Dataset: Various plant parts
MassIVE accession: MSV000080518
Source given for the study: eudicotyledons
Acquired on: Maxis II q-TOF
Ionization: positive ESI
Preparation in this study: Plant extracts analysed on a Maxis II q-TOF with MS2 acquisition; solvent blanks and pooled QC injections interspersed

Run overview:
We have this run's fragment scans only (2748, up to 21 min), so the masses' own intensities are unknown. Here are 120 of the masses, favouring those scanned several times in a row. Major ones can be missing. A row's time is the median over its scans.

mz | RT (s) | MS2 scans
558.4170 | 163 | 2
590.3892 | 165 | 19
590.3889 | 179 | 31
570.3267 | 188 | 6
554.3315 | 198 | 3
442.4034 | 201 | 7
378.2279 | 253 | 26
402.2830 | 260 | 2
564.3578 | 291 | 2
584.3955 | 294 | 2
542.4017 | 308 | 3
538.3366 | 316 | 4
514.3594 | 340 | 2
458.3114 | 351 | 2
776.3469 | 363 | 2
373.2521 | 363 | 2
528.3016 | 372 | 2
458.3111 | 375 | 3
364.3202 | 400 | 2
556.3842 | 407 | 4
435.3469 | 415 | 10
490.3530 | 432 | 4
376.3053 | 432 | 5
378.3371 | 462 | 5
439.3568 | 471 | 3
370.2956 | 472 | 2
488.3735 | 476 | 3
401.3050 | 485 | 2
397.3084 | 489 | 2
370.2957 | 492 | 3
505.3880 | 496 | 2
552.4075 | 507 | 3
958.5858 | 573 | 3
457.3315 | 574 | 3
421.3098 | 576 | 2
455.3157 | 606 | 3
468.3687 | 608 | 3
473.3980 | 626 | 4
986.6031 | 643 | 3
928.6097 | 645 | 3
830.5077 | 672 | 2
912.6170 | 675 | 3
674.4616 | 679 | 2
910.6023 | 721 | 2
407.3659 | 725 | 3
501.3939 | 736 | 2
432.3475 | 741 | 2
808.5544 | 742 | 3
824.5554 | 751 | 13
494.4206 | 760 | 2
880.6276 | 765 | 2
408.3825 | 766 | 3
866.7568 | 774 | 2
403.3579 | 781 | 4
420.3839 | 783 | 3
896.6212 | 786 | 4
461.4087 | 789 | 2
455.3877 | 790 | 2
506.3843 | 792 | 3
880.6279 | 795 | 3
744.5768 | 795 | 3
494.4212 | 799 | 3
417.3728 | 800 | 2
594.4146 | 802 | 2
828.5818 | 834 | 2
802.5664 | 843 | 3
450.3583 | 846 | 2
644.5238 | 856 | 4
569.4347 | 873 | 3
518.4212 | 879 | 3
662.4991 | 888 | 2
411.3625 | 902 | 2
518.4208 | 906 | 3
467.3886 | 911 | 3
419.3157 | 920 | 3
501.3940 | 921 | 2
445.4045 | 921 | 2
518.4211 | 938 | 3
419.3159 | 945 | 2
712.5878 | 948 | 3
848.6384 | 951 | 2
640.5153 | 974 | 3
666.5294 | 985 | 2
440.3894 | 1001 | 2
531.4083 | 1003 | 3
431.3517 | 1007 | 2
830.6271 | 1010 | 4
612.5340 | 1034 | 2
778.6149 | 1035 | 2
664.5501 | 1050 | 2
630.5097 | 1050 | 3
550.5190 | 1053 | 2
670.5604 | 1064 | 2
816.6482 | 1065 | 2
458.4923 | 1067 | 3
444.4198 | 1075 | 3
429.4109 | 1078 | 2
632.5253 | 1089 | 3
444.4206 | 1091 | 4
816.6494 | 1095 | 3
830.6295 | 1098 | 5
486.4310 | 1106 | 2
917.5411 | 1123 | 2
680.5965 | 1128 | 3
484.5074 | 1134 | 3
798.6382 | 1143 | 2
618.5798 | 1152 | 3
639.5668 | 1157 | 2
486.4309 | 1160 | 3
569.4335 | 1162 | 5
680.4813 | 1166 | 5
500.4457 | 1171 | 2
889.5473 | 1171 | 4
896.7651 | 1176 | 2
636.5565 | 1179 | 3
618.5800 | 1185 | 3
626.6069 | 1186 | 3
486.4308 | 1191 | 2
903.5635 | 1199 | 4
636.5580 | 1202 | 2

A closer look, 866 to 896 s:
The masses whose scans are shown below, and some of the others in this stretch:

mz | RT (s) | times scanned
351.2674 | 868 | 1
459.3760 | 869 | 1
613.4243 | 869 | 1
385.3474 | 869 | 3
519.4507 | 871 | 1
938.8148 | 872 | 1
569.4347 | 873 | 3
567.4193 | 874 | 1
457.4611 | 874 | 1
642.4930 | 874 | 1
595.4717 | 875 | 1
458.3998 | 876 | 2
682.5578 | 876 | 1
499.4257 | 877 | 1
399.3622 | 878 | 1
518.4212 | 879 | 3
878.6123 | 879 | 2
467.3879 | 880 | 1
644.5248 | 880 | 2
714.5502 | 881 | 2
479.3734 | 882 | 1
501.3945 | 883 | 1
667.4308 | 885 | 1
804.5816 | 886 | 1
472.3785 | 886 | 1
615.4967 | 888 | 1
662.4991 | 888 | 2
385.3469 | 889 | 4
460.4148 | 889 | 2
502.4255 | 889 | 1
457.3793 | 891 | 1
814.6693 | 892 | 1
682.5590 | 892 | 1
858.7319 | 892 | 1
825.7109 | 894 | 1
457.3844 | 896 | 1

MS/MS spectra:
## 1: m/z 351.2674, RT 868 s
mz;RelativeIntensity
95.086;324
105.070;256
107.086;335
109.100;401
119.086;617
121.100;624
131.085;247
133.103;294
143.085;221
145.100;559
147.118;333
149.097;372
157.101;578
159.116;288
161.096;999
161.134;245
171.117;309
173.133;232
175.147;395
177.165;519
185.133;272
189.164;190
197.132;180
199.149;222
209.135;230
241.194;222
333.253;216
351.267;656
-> Composition C25H35O+; not identified further.
Annotated peaks:
95.086 C7H11+
105.070 C8H9+
107.086 C8H11+
109.100 C8H13+
119.086 C9H11+
131.085 C10H11+
143.085 C11H11+
145.100 C11H13+
149.097 C10H13O+
157.101 C12H13+
161.096 C11H13O+
171.117 C13H15+
185.133 C14H17+
189.164 C14H21+
197.132 C15H17+
241.194 C18H25+
351.267 precursor

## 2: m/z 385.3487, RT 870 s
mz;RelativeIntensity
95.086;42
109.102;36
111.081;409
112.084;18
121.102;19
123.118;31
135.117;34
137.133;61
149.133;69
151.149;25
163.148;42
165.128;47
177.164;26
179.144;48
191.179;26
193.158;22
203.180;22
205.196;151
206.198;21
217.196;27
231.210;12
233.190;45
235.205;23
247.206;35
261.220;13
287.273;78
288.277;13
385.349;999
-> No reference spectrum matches. No confident formula. Small ions: 165.128 C11H17O+, 151.149 C11H19+, 137.133 C10H17+, 111.081 C7H11O+, 109.102 C8H13+, 95.086 C7H11+.

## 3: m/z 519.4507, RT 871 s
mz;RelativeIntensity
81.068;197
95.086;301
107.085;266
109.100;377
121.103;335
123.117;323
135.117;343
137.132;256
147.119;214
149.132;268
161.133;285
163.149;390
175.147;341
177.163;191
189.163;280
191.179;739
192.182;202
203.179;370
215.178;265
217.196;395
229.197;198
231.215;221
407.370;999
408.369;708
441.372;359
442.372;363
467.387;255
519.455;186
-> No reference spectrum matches. No confident formula. Small ions: 137.132 C10H17+, 107.085 C8H11+, 95.086 C7H11+.

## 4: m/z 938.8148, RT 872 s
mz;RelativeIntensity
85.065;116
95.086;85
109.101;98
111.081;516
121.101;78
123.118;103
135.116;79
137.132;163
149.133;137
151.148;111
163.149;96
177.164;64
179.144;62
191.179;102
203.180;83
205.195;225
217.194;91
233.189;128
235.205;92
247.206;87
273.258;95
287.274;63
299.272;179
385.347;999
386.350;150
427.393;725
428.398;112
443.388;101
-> Ion formula probably C60H108NO6+.
Annotated peaks:
85.065 C5H9O+
95.086 C7H11+
109.101 C8H13+
111.081 C7H11O+
137.132 C10H17+
151.148 C11H19+
177.164 C13H21+
191.179 C14H23+
205.195 C15H25+
217.194 C16H25+
233.189 C16H25O+
235.205 C16H27O+
247.206 C17H27O+
273.258 C20H33+
287.274 C21H35+
299.272 C22H35+
385.347 C27H45O+
427.393 C30H51O+
443.388 C30H51O2+

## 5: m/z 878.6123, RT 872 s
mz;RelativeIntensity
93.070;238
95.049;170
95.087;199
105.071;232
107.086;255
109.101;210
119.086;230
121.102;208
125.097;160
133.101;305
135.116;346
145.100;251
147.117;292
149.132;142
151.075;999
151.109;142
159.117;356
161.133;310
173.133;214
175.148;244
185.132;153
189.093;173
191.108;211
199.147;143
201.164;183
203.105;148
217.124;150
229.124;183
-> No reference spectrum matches. No confident formula. Small ions: 173.133 C13H17+, 145.100 C11H13+, 119.086 C9H11+, 109.101 C8H13+, 107.086 C8H11+, 105.071 C8H9+, 93.070 C7H9+.

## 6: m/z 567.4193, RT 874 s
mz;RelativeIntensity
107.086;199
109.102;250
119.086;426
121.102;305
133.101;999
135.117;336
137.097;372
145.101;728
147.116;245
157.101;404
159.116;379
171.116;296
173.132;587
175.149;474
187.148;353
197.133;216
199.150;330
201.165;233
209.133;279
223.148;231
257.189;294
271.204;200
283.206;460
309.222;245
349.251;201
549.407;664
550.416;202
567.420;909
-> Likely formula C40H54O2 ([M+H]+, ion C40H55O2+). Class: Prenol lipids.
Annotated peaks:
107.086 C8H11+
109.102 C8H13+
119.086 C9H11+
145.101 C11H13+
157.101 C12H13+
171.116 C13H15+
173.132 C13H17+
187.148 C14H19+
197.133 C15H17+
201.165 C15H21+
209.133 C16H17+
223.148 C17H19+
257.189 C18H25O+
283.206 C20H27O+
309.222 C22H29O+
549.407 C40H53O+ loss of H2O
550.416 C40H54O+•
567.420 precursor

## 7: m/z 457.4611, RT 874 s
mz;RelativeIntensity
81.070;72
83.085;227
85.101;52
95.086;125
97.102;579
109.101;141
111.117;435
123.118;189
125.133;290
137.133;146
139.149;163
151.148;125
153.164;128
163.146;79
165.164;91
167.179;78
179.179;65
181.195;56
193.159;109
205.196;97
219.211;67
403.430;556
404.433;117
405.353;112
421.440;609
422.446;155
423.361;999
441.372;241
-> Likely formula C29H60O3 ([M+H]+, ion C29H61O3+).
Annotated peaks:
81.070 C6H9+
83.085 C6H11+
85.101 C6H13+
95.086 C7H11+
97.102 C7H13+
109.101 C8H13+
111.117 C8H15+
125.133 C9H17+
139.149 C10H19+
151.148 C11H19+
153.164 C11H21+
165.164 C12H21+
167.179 C12H23+
179.179 C13H23+
181.195 C13H25+
205.196 C15H25+
219.211 C16H27+
403.430 C29H55+ loss of 3 H2O
421.440 C29H57O+ loss of 2 H2O

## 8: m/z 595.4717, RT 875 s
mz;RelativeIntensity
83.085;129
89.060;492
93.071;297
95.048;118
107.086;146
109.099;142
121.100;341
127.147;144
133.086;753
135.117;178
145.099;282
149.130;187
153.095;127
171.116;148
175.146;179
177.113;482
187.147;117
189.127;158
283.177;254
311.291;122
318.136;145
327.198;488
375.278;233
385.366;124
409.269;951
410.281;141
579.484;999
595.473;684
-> Ion formula probably C39H63O4+.

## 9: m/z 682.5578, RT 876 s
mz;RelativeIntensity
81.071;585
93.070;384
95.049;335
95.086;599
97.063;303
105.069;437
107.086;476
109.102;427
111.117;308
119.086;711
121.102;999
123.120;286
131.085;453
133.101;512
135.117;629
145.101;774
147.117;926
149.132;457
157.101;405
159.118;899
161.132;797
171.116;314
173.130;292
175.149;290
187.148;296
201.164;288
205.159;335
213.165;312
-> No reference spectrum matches. No confident formula. Small ions: 171.116 C13H15+, 157.101 C12H13+, 145.101 C11H13+, 131.085 C10H11+, 119.086 C9H11+, 111.117 C8H15+, 109.102 C8H13+, 107.086 C8H11+, 95.086 C7H11+, 93.070 C7H9+.

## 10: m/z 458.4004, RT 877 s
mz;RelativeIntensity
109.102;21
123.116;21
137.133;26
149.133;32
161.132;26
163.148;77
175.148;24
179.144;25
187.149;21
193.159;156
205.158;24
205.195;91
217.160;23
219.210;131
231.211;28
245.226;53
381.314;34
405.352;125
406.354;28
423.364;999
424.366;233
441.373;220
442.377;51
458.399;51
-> Likely formula C30H48O2 ([M+NH4]+, ion C30H52NO2+).

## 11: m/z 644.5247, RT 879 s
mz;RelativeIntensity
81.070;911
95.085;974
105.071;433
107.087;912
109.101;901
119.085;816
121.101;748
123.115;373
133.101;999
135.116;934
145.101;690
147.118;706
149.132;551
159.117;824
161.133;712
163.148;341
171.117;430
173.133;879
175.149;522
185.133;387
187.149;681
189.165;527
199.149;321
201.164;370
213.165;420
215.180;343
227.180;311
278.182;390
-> Likely formula C40H66O5 ([M+NH4]+, ion C40H70NO5+). Class: Prenol lipids.
Annotated peaks:
81.070 C6H9+
95.085 C7H11+
105.071 C8H9+
109.101 C8H13+
119.085 C9H11+
145.101 C11H13+
171.117 C13H15+
173.133 C13H17+
185.133 C14H17+
187.149 C14H19+
201.164 C15H21+
215.180 C16H23+
227.180 C17H23+

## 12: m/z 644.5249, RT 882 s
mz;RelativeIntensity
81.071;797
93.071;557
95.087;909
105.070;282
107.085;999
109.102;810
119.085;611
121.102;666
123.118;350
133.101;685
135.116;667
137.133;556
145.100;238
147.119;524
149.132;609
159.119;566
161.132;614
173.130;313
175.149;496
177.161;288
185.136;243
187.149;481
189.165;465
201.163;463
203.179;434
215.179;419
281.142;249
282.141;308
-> Composition C40H70NO5+; not identified further.
Annotated peaks:
93.071 C7H9+
105.070 C8H9+
107.085 C8H11+
109.102 C8H13+
119.085 C9H11+
137.133 C10H17+
145.100 C11H13+
187.149 C14H19+
201.163 C15H21+
215.179 C16H23+
281.142 C18H19NO2+•

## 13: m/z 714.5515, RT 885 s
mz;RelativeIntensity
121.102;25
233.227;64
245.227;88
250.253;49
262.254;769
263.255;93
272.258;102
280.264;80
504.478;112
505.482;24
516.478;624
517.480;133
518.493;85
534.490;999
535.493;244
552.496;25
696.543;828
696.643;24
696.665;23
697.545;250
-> Likely formula C40H75NO9 ([M+H]+, ion C40H76NO9+).
Annotated peaks:
233.227 C17H29+
245.227 C18H29+
250.253 C17H32N+
262.254 C18H32N+
272.258 C16H34NO2+
280.264 C18H34NO+
504.478 C33H62NO2+
516.478 C34H62NO2+
518.493 C34H64NO2+
534.490 C34H64NO3+
696.543 C40H74NO8+ loss of H2O

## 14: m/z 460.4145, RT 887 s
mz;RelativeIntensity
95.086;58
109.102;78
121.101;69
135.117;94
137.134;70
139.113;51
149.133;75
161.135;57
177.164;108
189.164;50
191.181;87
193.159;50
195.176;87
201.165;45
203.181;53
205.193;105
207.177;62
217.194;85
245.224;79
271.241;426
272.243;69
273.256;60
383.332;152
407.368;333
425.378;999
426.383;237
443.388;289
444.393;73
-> Likely formula C30H50O2 ([M+NH4]+, ion C30H54NO2+).
Annotated peaks:
95.086 C7H11+
139.113 C9H15O+
177.164 C13H21+
189.164 C14H21+
193.159 C13H21O+
217.194 C16H25+
271.241 C20H31+
383.332 C27H43O+
407.368 C30H47+ loss of 2 H2O + NH3
425.378 C30H49O+ loss of H2O + NH3
443.388 C30H51O2+ loss of NH3

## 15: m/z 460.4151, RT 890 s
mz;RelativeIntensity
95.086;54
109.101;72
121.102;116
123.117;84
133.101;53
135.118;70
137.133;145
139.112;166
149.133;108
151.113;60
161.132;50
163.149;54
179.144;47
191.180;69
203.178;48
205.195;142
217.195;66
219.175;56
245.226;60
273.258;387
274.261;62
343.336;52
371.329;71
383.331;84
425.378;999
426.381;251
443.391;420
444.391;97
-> Likely formula C30H50O2 ([M+NH4]+, ion C30H54NO2+).
Annotated peaks:
95.086 C7H11+
109.101 C8H13+
137.133 C10H17+
139.112 C9H15O+
179.144 C12H19O+
191.180 C14H23+
205.195 C15H25+
217.195 C16H25+
219.175 C15H23O+
245.226 C18H29+
273.258 C20H33+
343.336 C25H43+
383.331 C27H43O+
425.378 C30H49O+ loss of H2O + NH3

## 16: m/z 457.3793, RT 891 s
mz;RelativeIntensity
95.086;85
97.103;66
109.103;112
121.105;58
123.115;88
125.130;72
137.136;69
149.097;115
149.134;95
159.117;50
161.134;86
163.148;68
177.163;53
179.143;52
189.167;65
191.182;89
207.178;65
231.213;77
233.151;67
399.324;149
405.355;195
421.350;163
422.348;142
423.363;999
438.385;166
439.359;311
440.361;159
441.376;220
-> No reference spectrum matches. No confident formula.

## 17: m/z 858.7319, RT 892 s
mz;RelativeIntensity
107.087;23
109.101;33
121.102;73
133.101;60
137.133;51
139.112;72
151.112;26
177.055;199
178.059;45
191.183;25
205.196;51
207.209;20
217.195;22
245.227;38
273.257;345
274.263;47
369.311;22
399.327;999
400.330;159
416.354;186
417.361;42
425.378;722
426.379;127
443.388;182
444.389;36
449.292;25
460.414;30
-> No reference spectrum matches. No confident formula. Small ions: 139.112 C9H15O+, 137.133 C10H17+.

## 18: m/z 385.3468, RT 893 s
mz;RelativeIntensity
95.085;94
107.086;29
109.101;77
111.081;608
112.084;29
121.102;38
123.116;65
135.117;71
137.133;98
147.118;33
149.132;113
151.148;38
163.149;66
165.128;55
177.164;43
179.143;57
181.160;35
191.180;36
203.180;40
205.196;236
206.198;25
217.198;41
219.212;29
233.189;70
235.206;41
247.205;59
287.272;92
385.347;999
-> Ion formula probably C27H45O+.
Annotated peaks:
95.085 C7H11+
107.086 C8H11+
109.101 C8H13+
111.081 C7H11O+
137.133 C10H17+
151.148 C11H19+
165.128 C11H17O+
177.164 C13H21+
179.143 C12H19O+
191.180 C14H23+
205.196 C15H25+
233.189 C16H25O+
235.206 C16H27O+
247.205 C17H27O+
287.272 C21H35+ loss of C6H10O
385.347 precursor

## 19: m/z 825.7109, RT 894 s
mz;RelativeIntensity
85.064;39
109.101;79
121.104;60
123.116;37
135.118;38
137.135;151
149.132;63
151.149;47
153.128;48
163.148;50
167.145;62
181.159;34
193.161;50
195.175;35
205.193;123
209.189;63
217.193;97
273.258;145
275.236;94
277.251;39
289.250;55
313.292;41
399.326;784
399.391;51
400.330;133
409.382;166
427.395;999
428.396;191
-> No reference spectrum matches. No confident formula. Small ions: 109.101 C8H13+.

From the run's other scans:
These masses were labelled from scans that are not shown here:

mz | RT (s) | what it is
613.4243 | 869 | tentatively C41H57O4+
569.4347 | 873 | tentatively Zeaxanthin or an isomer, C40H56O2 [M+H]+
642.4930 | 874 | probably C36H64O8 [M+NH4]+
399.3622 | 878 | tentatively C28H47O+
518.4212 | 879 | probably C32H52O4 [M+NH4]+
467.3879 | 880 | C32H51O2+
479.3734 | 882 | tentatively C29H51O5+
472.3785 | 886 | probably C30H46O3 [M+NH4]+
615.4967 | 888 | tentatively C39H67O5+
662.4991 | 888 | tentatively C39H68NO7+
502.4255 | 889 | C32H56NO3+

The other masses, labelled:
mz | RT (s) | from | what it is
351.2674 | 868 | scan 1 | C25H35O+
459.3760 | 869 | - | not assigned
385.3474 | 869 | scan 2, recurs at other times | not assigned (perhaps background, or a peak's tail)
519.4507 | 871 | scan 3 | not assigned
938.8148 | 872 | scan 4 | tentatively C60H108NO6+
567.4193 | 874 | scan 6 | probably C40H54O2 [M+H]+
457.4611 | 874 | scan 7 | probably C29H60O3 [M+H]+
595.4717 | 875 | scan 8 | tentatively C39H63O4+
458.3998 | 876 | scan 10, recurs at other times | probably C30H48O2 [M+NH4]+ (perhaps background, or a peak's tail)
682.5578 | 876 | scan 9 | not assigned
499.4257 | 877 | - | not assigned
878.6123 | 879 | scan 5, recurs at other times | not assigned (perhaps background, or a peak's tail)
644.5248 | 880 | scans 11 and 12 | probably C40H66O5 [M+NH4]+
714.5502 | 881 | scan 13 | probably C40H75NO9 [M+H]+
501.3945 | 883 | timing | probably [M+H]+ of the molecule that gives 518.4212 (C32H52O4)
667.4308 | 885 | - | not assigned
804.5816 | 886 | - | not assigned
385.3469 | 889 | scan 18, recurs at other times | tentatively C27H45O+ (perhaps background, or a peak's tail)
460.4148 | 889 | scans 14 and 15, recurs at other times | probably C30H50O2 [M+NH4]+ (perhaps background, or a peak's tail)
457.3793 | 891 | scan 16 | not assigned
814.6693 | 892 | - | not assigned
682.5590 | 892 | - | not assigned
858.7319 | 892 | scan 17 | not assigned
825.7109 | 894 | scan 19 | not assigned
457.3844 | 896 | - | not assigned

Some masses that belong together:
- At 879 s, 2 masses probably come from one molecule, C32H52O4: 518.4212 [M+NH4]+ and 501.3945 [M+H]+.